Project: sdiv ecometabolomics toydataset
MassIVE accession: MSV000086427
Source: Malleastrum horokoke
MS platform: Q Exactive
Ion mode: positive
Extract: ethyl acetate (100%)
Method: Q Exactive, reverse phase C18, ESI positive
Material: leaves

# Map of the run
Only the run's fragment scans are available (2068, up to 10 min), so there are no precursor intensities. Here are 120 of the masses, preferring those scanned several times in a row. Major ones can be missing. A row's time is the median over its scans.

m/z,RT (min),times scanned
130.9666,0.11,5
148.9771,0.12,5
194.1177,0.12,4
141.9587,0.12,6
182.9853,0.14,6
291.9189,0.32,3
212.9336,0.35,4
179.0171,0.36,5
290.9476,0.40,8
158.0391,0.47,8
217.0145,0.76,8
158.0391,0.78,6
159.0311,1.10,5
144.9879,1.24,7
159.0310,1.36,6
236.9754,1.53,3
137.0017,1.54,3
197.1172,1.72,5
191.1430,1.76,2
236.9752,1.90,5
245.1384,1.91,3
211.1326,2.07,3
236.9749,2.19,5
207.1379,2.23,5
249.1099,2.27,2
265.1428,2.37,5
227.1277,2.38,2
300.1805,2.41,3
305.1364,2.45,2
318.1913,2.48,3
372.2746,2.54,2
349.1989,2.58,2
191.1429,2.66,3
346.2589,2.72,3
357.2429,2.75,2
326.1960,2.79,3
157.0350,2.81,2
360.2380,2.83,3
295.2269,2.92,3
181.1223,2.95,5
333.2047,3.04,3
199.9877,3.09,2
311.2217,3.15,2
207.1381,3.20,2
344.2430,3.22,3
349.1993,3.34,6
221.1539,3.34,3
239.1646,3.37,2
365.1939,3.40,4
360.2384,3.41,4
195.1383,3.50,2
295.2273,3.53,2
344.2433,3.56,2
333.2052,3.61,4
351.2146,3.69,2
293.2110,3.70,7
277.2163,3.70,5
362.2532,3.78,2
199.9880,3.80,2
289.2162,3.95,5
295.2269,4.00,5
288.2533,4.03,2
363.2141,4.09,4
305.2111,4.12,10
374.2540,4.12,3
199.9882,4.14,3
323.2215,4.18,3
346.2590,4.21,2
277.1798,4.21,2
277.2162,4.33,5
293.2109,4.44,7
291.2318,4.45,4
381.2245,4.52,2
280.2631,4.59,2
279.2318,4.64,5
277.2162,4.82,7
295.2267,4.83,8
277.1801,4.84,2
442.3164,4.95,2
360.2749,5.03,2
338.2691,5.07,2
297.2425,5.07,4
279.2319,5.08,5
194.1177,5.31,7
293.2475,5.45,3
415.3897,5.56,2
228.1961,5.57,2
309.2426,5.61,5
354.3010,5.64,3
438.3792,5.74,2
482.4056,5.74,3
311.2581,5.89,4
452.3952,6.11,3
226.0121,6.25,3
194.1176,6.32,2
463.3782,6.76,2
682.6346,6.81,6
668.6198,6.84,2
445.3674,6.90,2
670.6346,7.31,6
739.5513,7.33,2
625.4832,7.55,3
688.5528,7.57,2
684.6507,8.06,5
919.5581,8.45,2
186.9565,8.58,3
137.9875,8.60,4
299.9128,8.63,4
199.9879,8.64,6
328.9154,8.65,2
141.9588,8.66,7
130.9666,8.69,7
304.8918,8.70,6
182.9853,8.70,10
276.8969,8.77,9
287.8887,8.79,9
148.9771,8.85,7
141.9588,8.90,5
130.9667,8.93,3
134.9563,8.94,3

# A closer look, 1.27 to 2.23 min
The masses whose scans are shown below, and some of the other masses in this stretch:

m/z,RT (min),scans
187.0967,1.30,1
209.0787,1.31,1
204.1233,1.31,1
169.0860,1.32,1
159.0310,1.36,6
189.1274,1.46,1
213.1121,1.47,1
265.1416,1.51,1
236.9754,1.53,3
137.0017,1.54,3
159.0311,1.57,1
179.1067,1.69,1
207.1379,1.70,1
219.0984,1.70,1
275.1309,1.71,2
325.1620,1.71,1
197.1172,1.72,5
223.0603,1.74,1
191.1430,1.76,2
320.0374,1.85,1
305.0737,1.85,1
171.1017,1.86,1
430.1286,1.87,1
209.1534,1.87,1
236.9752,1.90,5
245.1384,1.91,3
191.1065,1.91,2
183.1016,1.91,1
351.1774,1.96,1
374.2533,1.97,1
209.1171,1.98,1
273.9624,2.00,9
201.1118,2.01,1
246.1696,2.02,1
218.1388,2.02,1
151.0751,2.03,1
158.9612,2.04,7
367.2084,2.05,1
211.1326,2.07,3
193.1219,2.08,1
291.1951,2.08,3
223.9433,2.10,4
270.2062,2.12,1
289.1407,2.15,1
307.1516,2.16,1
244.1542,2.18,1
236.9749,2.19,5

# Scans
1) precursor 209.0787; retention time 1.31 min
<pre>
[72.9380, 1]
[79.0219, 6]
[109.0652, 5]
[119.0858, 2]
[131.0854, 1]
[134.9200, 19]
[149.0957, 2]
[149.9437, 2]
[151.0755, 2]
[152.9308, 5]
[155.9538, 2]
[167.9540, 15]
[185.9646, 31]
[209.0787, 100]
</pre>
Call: The ion is C9H14NaO4+. Another ion of the same compound would help confirm this.

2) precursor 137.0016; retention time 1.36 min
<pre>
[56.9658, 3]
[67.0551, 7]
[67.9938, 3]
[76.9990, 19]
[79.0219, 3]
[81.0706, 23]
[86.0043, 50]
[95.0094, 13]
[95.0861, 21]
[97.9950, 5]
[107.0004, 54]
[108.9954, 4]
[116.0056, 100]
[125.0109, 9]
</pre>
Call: Formula: undetermined. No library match.

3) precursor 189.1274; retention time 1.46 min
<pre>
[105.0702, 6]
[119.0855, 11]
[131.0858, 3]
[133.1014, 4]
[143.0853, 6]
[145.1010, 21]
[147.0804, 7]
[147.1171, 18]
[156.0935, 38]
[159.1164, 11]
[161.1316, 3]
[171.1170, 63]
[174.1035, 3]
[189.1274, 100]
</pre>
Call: The ion is C13H17O+. Estimated probability 1.00.
Peak formulas, by exact mass: 189.1274 = C13H17O+ precursor | 171.1170 = C13H15+ | 159.1164 = C12H15+ | 156.0935 = C12H12+• | 147.1171 = C11H15+ | 147.0804 = C10H11O+ | 145.1010 = C11H13+ | 143.0853 = C11H11+ | 133.1014 = C10H13+ | 131.0858 = C10H11+ | 119.0855 = C9H11+ | 105.0702 = C8H9+

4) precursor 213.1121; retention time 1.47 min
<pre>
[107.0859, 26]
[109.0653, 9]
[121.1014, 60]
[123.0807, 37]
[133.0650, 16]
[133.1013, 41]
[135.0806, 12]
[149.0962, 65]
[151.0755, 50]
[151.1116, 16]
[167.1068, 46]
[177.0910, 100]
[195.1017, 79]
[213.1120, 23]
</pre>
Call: C11H17O4+; most likely C11H16O4 as [M+H]+. No structure assigned. Estimated probability 0.79.
Peak formulas, by exact mass: 213.1120 = C11H17O4+ precursor | 195.1017 = C11H15O3+ | 177.0910 = C11H13O2+ | 167.1068 = C10H15O2+ | 151.1116 = C10H15O+ | 151.0755 = C9H11O2+ | 149.0962 = C10H13O+ | 135.0806 = C9H11O+ | 133.1013 = C10H13+ | 133.0650 = C9H9O+ | 123.0807 = C8H11O+ | 121.1014 = C9H13+ | 109.0653 = C7H9O+ | 107.0859 = C8H11+

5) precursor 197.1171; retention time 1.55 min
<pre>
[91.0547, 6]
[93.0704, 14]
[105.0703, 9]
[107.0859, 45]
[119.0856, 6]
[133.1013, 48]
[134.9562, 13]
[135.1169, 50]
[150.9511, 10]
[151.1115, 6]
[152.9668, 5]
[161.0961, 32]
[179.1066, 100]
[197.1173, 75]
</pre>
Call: Level 2: Loliolide | C11H16O3 | [M+H]+ | CC1(C)CC(O)CC2(C)OC(=O)C=C12. (Organoheterocyclic compounds > Benzofurans).
Peak formulas, by exact mass: 197.1173 = C11H17O3+ precursor | 179.1066 = C11H15O2+ | 161.0961 = C11H13O+ | 151.1115 = C10H15O+ | 135.1169 = C10H15+ | 133.1013 = C10H13+ | 119.0856 = C9H11+ | 107.0859 = C8H11+ | 105.0703 = C8H9+ | 93.0704 = C7H9+ | 91.0547 = C7H7+

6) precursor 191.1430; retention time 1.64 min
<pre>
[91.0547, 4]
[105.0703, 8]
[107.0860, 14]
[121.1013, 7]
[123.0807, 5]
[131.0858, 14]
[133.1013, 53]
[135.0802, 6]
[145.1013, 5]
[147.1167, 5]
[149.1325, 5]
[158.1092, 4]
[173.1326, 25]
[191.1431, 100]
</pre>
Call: The ion is C13H19O+. Estimated probability 1.00.
Peak formulas, by exact mass: 191.1431 = C13H19O+ precursor | 173.1326 = C13H17+ | 149.1325 = C11H17+ | 147.1167 = C11H15+ | 145.1013 = C11H13+ | 135.0802 = C9H11O+ | 133.1013 = C10H13+ | 131.0858 = C10H11+ | 123.0807 = C8H11O+ | 121.1013 = C9H13+ | 107.0860 = C8H11+ | 105.0703 = C8H9+ | 91.0547 = C7H7+

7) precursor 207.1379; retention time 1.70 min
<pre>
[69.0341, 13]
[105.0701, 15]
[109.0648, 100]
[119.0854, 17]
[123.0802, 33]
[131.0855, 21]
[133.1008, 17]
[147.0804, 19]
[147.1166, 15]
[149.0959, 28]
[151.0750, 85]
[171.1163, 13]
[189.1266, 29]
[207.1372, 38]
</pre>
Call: C13H19O2+; most likely C13H18O2 as [M+H]+. No structure assigned. Estimated probability 0.75.
Ranked candidates for C13H18O2 [M+H]+: CC1=CCC2(O1)C(C)=CC(=O)CC2(C)C: 0.09 | 3,5,5-trimethyl-4-[(E)-3-oxobut-1-enyl]cyclohex-2-en-1-one, CC(=O)C=CC1C(C)=CC(=O)CC1(C)C: 0.05 | something else: 0.86
Peak formulas, by exact mass: 207.1372 = C13H19O2+ precursor | 151.0750 = C9H11O2+ | 149.0959 = C10H13O+ | 147.1166 = C11H15+ | 147.0804 = C10H11O+ | 133.1008 = C10H13+ | 131.0855 = C10H11+ | 123.0802 = C8H11O+ | 119.0854 = C9H11+ | 109.0648 = C7H9O+ | 105.0701 = C8H9+ | 69.0341 = C4H5O+

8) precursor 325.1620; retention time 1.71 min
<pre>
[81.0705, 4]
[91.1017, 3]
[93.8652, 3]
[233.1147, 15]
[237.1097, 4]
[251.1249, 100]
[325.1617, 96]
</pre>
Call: The ion is C15H26NaO6+. Estimated probability 0.94.
Ranked candidates for C15H26O6 [M+Na]+: Tributyrin (C4:0), CCCC(=O)OCC(COC(=O)CCC)OC(=O)CCC: 0.16 | something else: 0.84
Peak formulas, by exact mass: 325.1617 = C15H26NaO6+ precursor | 251.1249 = C12H20NaO4+ | 233.1147 = C12H18NaO3+

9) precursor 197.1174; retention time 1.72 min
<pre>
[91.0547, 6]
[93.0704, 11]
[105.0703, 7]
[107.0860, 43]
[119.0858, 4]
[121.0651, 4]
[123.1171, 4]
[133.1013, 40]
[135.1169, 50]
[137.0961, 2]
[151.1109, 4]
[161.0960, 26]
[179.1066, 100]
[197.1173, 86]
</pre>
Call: C11H16O3, seen as [M+H]+. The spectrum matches Loliolide, CC1(C)CC(O)CC2(C)OC(=O)C=C12 (MSI level 2). Class: Organoheterocyclic compounds > Benzofurans.
Peak formulas, by exact mass: 197.1173 = C11H17O3+ precursor | 179.1066 = C11H15O2+ | 161.0960 = C11H13O+ | 137.0961 = C9H13O+ | 135.1169 = C10H15+ | 133.1013 = C10H13+ | 123.1171 = C9H15+ | 121.0651 = C8H9O+ | 119.0858 = C9H11+ | 107.0860 = C8H11+ | 105.0703 = C8H9+ | 93.0704 = C7H9+ | 91.0547 = C7H7+

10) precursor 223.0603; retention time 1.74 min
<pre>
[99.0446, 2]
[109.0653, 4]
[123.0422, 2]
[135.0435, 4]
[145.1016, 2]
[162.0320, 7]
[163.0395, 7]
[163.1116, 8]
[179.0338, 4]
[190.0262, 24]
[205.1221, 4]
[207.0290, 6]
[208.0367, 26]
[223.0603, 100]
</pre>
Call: C11H11O5+; most likely C11H10O5 as [M+H]+. No structure assigned. Estimated probability 0.96.
Ranked candidates for C11H10O5 [M+H]+: Fraxidin, COc1cc2ccc(=O)oc2c(O)c1OC: 0.06 | Isofraxidin, COc1cc2ccc(=O)oc2c(OC)c1O: 0.05 | 6-hydroxy-7,8-dimethoxycoumarin, COc1c(O)cc2ccc(=O)oc2c1OC: 0.03 | something else: 0.86
Peak formulas, by exact mass: 223.0603 = C11H11O5+ precursor | 208.0367 = C10H8O5+• | 207.0290 = C10H7O5+ | 190.0262 = C10H6O4+• | 179.0338 = C9H7O4+ | 163.0395 = C9H7O3+ | 162.0320 = C9H6O3+• | 135.0435 = C8H7O2+ | 109.0653 = C7H9O+ | 99.0446 = C5H7O2+

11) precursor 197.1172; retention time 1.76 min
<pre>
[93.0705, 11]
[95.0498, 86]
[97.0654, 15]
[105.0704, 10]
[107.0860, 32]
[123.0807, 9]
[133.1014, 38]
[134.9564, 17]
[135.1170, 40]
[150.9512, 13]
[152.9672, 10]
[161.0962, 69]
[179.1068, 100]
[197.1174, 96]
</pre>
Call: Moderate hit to Loliolide, CC1(C)CC(O)CC2(C)OC(=O)C=C12; C11H16O3 as [M+H]+. The formula is firmer than the structure. Class: Benzofurans.
Peak formulas, by exact mass: 197.1174 = C11H17O3+ precursor | 179.1068 = C11H15O2+ | 161.0962 = C11H13O+ | 135.1170 = C10H15+ | 133.1014 = C10H13+ | 123.0807 = C8H11O+ | 107.0860 = C8H11+ | 105.0704 = C8H9+ | 95.0498 = C6H7O+ | 93.0705 = C7H9+

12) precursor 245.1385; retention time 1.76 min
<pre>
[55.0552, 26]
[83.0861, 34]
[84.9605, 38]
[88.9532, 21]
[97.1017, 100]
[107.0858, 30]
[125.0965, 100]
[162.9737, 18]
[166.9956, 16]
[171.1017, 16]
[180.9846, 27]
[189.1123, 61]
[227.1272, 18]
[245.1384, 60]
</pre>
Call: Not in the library, but it fragments like Diethyl 2-methyl-3-oxosuccinate (CCOC(=O)C(=O)C(C)C(=O)OCC) offset by +42.0470 = +C3H6. Likely C12H20O5, observed as [M+H]+. The link is tentative.
Peak formulas, by exact mass: 245.1384 = C12H21O5+ precursor | 189.1123 = C9H17O4+ | 171.1017 = C9H15O3+ | 125.0965 = C8H13O+ | 107.0858 = C8H11+ | 97.1017 = C7H13+ | 83.0861 = C6H11+ | 55.0552 = C4H7+

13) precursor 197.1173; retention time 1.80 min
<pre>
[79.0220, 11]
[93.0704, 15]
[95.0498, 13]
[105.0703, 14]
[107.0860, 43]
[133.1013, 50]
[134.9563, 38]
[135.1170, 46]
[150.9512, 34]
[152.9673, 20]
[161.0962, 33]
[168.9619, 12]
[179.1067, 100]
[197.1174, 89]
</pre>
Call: Level 3: C11H16O3 | [M+H]+ | Loliolide or isomer | OC1CC(C)(C)C2=CC(=O)OC2(C)C1. Compound class: Organoheterocyclic compounds / Benzofurans.
Peak formulas, by exact mass: 197.1174 = C11H17O3+ precursor | 179.1067 = C11H15O2+ | 161.0962 = C11H13O+ | 135.1170 = C10H15+ | 133.1013 = C10H13+ | 107.0860 = C8H11+ | 105.0703 = C8H9+ | 95.0498 = C6H7O+ | 93.0704 = C7H9+

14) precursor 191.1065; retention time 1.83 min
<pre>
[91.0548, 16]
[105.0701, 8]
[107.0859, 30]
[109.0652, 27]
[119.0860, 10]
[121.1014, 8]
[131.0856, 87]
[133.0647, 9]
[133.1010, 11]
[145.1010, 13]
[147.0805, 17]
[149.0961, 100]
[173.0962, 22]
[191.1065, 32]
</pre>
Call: The ion is C12H15O2+. Estimated probability 1.00.
Peak formulas, by exact mass: 191.1065 = C12H15O2+ precursor | 173.0962 = C12H13O+ | 149.0961 = C10H13O+ | 147.0805 = C10H11O+ | 145.1010 = C11H13+ | 133.1010 = C10H13+ | 133.0647 = C9H9O+ | 131.0856 = C10H11+ | 121.1014 = C9H13+ | 119.0860 = C9H11+ | 109.0652 = C7H9O+ | 107.0859 = C8H11+ | 105.0701 = C8H9+ | 91.0548 = C7H7+

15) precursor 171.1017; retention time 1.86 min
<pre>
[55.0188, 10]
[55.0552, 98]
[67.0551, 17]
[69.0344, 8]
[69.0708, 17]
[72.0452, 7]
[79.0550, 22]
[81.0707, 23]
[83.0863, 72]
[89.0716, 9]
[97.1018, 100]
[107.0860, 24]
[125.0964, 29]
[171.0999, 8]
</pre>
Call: The ion is C9H15O3+. Estimated probability 1.00. Class: Lactones.
Peak formulas, by exact mass: 125.0964 = C8H13O+ | 107.0860 = C8H11+ | 97.1018 = C7H13+ | 83.0863 = C6H11+ | 81.0707 = C6H9+ | 79.0550 = C6H7+ | 69.0708 = C5H9+ | 69.0344 = C4H5O+ | 67.0551 = C5H7+ | 55.0552 = C4H7+ | 55.0188 = C3H3O+

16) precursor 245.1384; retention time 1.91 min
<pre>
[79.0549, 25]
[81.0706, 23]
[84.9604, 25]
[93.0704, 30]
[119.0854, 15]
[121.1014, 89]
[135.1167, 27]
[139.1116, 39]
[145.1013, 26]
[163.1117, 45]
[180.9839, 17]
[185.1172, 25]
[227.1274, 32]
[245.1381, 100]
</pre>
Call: C12H21O5+; most likely C12H20O5 as [M+H]+. No structure assigned. Estimated probability 0.91.
Ranked candidates for C12H20O5 [M+H]+: Pandangolide 1a, CC1CCCCCC(O)C(=O)C(O)CC(=O)O1: 0.09 | 6-[5-(carboxymethyl)oxolan-2-yl]hexanoic acid, O=C(O)CCCCCC1CCC(CC(=O)O)O1: 0.05 | O=C(O)CCCCCCCC1OC(=O)CC1O: 0.03 | something else: 0.83
Peak formulas, by exact mass: 245.1381 = C12H21O5+ precursor | 227.1274 = C12H19O4+ | 185.1172 = C10H17O3+ | 163.1117 = C11H15O+ | 145.1013 = C11H13+ | 139.1116 = C9H15O+ | 135.1167 = C10H15+ | 121.1014 = C9H13+ | 119.0854 = C9H11+ | 93.0704 = C7H9+ | 81.0706 = C6H9+ | 79.0549 = C6H7+

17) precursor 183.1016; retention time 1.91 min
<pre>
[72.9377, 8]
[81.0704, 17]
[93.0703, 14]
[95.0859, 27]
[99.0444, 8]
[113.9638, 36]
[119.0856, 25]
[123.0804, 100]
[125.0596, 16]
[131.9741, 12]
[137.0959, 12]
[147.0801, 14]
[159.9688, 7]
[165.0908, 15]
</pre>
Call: C10H15O3+; most likely C10H14O3 as [M+H]+. No structure assigned. Estimated probability 0.77.
Peak formulas, by exact mass: 165.0908 = C10H13O2+ | 147.0801 = C10H11O+ | 137.0959 = C9H13O+ | 125.0596 = C7H9O2+ | 123.0804 = C8H11O+ | 119.0856 = C9H11+ | 99.0444 = C5H7O2+ | 95.0859 = C7H11+ | 93.0703 = C7H9+ | 81.0704 = C6H9+

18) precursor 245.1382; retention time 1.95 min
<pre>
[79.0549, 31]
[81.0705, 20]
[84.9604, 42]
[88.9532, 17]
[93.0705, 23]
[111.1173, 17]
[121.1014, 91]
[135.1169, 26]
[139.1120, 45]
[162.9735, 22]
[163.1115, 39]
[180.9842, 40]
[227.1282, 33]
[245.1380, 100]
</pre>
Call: The ion is C12H21O5+. Another ion of the same compound would help confirm this. Estimated probability 0.98.
Peak formulas, by exact mass: 245.1380 = C12H21O5+ precursor | 227.1282 = C12H19O4+ | 163.1115 = C11H15O+ | 139.1120 = C9H15O+ | 135.1169 = C10H15+ | 121.1014 = C9H13+ | 111.1173 = C8H15+ | 93.0705 = C7H9+ | 81.0705 = C6H9+ | 79.0549 = C6H7+

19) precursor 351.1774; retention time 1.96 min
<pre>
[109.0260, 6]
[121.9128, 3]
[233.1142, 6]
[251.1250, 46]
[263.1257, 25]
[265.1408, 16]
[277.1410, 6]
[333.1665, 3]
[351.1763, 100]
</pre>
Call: Ranked ion formulas (unconfirmed): C14H27N2O8+, score 0.15. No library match.

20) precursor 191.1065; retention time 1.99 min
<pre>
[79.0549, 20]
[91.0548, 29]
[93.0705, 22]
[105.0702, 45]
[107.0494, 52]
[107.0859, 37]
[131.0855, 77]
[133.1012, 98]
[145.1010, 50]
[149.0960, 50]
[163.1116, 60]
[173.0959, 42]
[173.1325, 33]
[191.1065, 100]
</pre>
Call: The ion is C12H15O2+. Estimated probability 1.00.
Peak formulas, by exact mass: 191.1065 = C12H15O2+ precursor | 173.0959 = C12H13O+ | 163.1116 = C11H15O+ | 149.0960 = C10H13O+ | 145.1010 = C11H13+ | 133.1012 = C10H13+ | 131.0855 = C10H11+ | 107.0859 = C8H11+ | 107.0494 = C7H7O+ | 105.0702 = C8H9+ | 93.0705 = C7H9+ | 91.0548 = C7H7+ | 79.0549 = C6H7+

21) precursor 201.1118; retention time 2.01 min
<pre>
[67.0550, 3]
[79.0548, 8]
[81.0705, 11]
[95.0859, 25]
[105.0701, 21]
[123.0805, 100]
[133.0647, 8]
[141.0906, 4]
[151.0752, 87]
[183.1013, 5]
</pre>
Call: The ion is C10H17O4+. Estimated probability 1.00.
Peak formulas, by exact mass: 183.1013 = C10H15O3+ | 151.0752 = C9H11O2+ | 133.0647 = C9H9O+ | 123.0805 = C8H11O+ | 105.0701 = C8H9+ | 95.0859 = C7H11+ | 81.0705 = C6H9+ | 79.0548 = C6H7+

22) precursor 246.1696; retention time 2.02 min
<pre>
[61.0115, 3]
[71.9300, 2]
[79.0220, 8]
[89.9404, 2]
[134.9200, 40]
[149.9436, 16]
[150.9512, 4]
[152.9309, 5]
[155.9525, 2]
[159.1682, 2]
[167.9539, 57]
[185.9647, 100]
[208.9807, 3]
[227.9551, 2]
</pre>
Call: Best ion formula, uncertain: C12H24NO4+. Much of the strong signal is not assigned to this ion.

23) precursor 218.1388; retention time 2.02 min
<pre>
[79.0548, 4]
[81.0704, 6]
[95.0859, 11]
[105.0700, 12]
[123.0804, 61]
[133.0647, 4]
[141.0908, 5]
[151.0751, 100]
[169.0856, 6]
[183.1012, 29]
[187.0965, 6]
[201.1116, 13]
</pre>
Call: The ion is C10H20NO4+. Estimated probability 1.00.
Peak formulas, by exact mass: 187.0965 = C9H15O4+ | 183.1012 = C10H15O3+ | 169.0856 = C9H13O3+ | 151.0751 = C9H11O2+ | 141.0908 = C8H13O2+ | 133.0647 = C9H9O+ | 123.0804 = C8H11O+ | 105.0700 = C8H9+ | 95.0859 = C7H11+ | 81.0704 = C6H9+

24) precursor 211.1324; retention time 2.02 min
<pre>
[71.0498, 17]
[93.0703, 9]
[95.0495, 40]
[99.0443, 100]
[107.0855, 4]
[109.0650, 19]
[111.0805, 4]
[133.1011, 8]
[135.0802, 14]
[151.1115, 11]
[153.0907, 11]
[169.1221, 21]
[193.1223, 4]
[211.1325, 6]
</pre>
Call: Level 3: related to the [M+H-H2O]+ ion of 4-[(1S,2R,4S)-1,2,4-trihydroxy-2,6,6-trimethylcyclohexyl]but-3-en-2-one, CC(=O)C=CC1(O)C(C)(C)CC(O)CC1(C)O, with -CH2 (-14.0157 Da). That gives C12H19O3+. Treat the relationship as a lead only.
Peak formulas, by exact mass: 211.1325 = C12H19O3+ precursor | 193.1223 = C12H17O2+ | 169.1221 = C10H17O2+ | 153.0907 = C9H13O2+ | 151.1115 = C10H15O+ | 135.0802 = C9H11O+ | 133.1011 = C10H13+ | 109.0650 = C7H9O+ | 107.0855 = C8H11+ | 99.0443 = C5H7O2+ | 95.0495 = C6H7O+ | 93.0703 = C7H9+ | 71.0498 = C4H7O+

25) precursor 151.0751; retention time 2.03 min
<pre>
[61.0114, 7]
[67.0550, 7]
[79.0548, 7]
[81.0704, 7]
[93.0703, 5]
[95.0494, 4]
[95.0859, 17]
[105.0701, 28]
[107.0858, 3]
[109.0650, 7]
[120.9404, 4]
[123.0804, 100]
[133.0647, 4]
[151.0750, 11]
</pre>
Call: The ion is C9H11O2+. Estimated probability 1.00.
Peak formulas, by exact mass: 151.0750 = C9H11O2+ precursor | 133.0647 = C9H9O+ | 123.0804 = C8H11O+ | 109.0650 = C7H9O+ | 105.0701 = C8H9+ | 95.0859 = C7H11+ | 93.0703 = C7H9+ | 81.0704 = C6H9+ | 79.0548 = C6H7+ | 67.0550 = C5H7+

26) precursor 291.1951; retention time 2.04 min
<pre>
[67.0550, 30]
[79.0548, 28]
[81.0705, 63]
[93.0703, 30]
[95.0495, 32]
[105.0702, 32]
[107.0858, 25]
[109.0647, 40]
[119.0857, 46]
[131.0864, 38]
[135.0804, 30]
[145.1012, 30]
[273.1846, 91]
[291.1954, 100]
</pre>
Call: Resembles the [M+H-2H2O]+ spectrum of FA 18:2;O3 (m/z 293.2111); the precursor differs by -H2. That gives C18H27O3+. The scaffold is a hypothesis.
Peak formulas, by exact mass: 291.1954 = C18H27O3+ precursor | 273.1846 = C18H25O2+ | 145.1012 = C11H13+ | 135.0804 = C9H11O+ | 131.0864 = C10H11+ | 119.0857 = C9H11+ | 109.0647 = C7H9O+ | 107.0858 = C8H11+ | 105.0702 = C8H9+ | 95.0495 = C6H7O+ | 93.0703 = C7H9+ | 81.0705 = C6H9+ | 79.0548 = C6H7+ | 67.0550 = C5H7+

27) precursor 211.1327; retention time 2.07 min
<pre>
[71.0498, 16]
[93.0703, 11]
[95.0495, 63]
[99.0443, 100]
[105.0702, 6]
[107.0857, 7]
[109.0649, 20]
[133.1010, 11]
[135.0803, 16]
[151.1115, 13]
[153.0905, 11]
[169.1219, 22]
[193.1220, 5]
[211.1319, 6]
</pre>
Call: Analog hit: 4-[(1S,2R,4S)-1,2,4-trihydroxy-2,6,6-trimethylcyclohexyl]but-3-en-2-one | CC(=O)C=CC1(O)C(C)(C)CC(O)CC1(C)O | [M+H-H2O]+ | delta -14.0157 | -CH2. That gives C12H19O3+. The formula is firmer than the structure.
Peak formulas, by exact mass: 211.1319 = C12H19O3+ precursor | 193.1220 = C12H17O2+ | 169.1219 = C10H17O2+ | 151.1115 = C10H15O+ | 135.0803 = C9H11O+ | 133.1010 = C10H13+ | 109.0649 = C7H9O+ | 107.0857 = C8H11+ | 105.0702 = C8H9+ | 99.0443 = C5H7O2+ | 95.0495 = C6H7O+ | 93.0703 = C7H9+ | 71.0498 = C4H7O+

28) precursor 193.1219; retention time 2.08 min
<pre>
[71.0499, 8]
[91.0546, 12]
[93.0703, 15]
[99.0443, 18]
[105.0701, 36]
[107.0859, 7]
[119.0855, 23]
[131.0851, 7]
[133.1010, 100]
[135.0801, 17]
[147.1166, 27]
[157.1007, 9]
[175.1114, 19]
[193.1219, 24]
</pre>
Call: The ion is C12H17O2+. Estimated probability 1.00.
Peak formulas, by exact mass: 193.1219 = C12H17O2+ precursor | 175.1114 = C12H15O+ | 157.1007 = C12H13+ | 147.1166 = C11H15+ | 135.0801 = C9H11O+ | 133.1010 = C10H13+ | 131.0851 = C10H11+ | 119.0855 = C9H11+ | 107.0859 = C8H11+ | 105.0701 = C8H9+ | 99.0443 = C5H7O2+ | 93.0703 = C7H9+ | 91.0546 = C7H7+ | 71.0499 = C4H7O+

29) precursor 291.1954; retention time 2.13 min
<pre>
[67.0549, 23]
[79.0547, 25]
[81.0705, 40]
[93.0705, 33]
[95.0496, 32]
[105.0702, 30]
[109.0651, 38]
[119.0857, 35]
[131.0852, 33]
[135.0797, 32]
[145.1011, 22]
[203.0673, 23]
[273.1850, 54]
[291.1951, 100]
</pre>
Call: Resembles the [M+H]+ spectrum of 8-[3-oxo-2-[(E)-pent-2-enyl]cyclopenten-1-yl]octanoic acid (CCC=CCC1=C(CCCCCCCC(=O)O)CCC1=O, m/z 293.2111); the precursor differs by -H2. Likely C18H26O3, observed as [M+H]+. Most simply two fewer hydrogens (one more ring or double bond), position undetermined. The link is tentative.
Peak formulas, by exact mass: 291.1951 = C18H27O3+ precursor | 273.1850 = C18H25O2+ | 145.1011 = C11H13+ | 131.0852 = C10H11+ | 119.0857 = C9H11+ | 109.0651 = C7H9O+ | 105.0702 = C8H9+ | 95.0496 = C6H7O+ | 93.0705 = C7H9+ | 81.0705 = C6H9+ | 79.0547 = C6H7+

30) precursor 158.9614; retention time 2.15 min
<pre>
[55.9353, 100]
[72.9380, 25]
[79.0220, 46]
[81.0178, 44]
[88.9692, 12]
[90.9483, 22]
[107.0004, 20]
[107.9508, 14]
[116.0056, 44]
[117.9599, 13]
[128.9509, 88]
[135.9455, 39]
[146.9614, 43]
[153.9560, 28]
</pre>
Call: Reads as salt cluster ion. Estimated probability 0.80.

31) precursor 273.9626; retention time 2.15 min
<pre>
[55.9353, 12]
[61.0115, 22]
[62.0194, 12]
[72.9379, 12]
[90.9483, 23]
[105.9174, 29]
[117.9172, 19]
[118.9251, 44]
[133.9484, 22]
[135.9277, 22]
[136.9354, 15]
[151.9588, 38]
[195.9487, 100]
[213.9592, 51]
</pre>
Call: Reads as inorganic or metal-containing ion. Estimated probability 0.80.

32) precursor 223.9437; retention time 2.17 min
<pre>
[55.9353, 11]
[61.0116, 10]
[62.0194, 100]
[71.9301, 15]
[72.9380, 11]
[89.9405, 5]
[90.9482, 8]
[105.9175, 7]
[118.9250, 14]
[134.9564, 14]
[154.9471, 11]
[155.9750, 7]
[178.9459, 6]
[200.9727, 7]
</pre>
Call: Reads as inorganic or metal-containing ion. Estimated probability 0.80.

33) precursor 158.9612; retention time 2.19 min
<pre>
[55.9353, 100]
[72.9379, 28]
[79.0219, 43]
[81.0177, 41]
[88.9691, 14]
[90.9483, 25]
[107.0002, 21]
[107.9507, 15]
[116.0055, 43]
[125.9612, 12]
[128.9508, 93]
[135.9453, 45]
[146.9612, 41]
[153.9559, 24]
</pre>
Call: Reads as inorganic or metal-containing ion. Estimated probability 0.80.

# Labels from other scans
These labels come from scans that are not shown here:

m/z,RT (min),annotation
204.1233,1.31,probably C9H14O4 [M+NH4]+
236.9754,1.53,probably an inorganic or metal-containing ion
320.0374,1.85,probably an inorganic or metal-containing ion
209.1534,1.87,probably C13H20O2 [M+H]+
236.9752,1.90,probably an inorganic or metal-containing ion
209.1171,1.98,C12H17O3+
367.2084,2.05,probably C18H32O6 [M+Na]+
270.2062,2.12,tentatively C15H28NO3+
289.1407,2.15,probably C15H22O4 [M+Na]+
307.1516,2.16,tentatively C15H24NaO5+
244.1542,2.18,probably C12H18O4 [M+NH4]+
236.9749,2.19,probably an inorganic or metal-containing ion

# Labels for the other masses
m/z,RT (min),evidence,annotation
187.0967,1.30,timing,probably [M+H]+ of the molecule that gives 204.1233 (C9H14O4)
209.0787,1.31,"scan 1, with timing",probably [M+Na]+ of the molecule that gives 204.1233 (C9H14O4)
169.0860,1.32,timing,probably [M+H-H2O]+ of the molecule that gives 204.1233 (C9H14O4)
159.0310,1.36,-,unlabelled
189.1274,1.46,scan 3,C13H17O+
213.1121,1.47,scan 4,probably C11H16O4 [M+H]+
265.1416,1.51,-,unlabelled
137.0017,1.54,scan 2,unlabelled
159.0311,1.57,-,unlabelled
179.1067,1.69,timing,probably [M+H-H2O]+ of the molecule that gives 197.1172 (putatively Loliolide)
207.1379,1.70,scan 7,probably C13H18O2 [M+H]+
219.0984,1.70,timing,probably [M+Na]+ of the molecule that gives 197.1172 (putatively Loliolide)
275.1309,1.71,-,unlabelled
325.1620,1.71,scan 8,C15H26NaO6+
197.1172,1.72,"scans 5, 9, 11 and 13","putatively Loliolide, C11H16O3 [M+H]+"
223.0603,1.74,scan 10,probably C11H10O5 [M+H]+
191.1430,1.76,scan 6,C13H19O+
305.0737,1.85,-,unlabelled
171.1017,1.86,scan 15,C9H15O3+
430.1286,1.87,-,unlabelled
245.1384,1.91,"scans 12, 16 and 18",probably C12H20O5 [M+H]+
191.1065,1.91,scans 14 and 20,C12H15O2+
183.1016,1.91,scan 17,probably C10H14O3 [M+H]+
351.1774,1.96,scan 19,unlabelled
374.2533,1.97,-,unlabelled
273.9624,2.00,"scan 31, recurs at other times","probably an inorganic or metal-containing ion (perhaps background, or a peak's tail)"
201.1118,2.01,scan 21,C10H17O4+
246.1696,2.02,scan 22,tentatively C12H24NO4+ (the spectrum may be mixed)
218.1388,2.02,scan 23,C10H20NO4+
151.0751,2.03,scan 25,C9H11O2+
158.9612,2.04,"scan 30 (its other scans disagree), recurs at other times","probably a salt cluster ion (perhaps background, or a peak's tail)"
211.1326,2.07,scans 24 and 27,C12H19O3+
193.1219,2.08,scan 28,C12H17O2+
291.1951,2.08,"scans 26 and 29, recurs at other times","probably C18H26O3 [M+H]+ (perhaps background, or a peak's tail)"
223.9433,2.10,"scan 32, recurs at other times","probably an inorganic or metal-containing ion (perhaps background, or a peak's tail)"

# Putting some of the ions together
- At 1.31 min, 4 masses probably come from one molecule, C9H14O4: 204.1233 [M+NH4]+, 187.0967 [M+H]+, 209.0787 [M+Na]+ and 169.0860 [M+H-H2O]+.
- At 1.72 min, 3 masses probably come from one molecule, putatively Loliolide (C11H16O3): 197.1172 [M+H]+, 219.0984 [M+Na]+ and 179.1067 [M+H-H2O]+.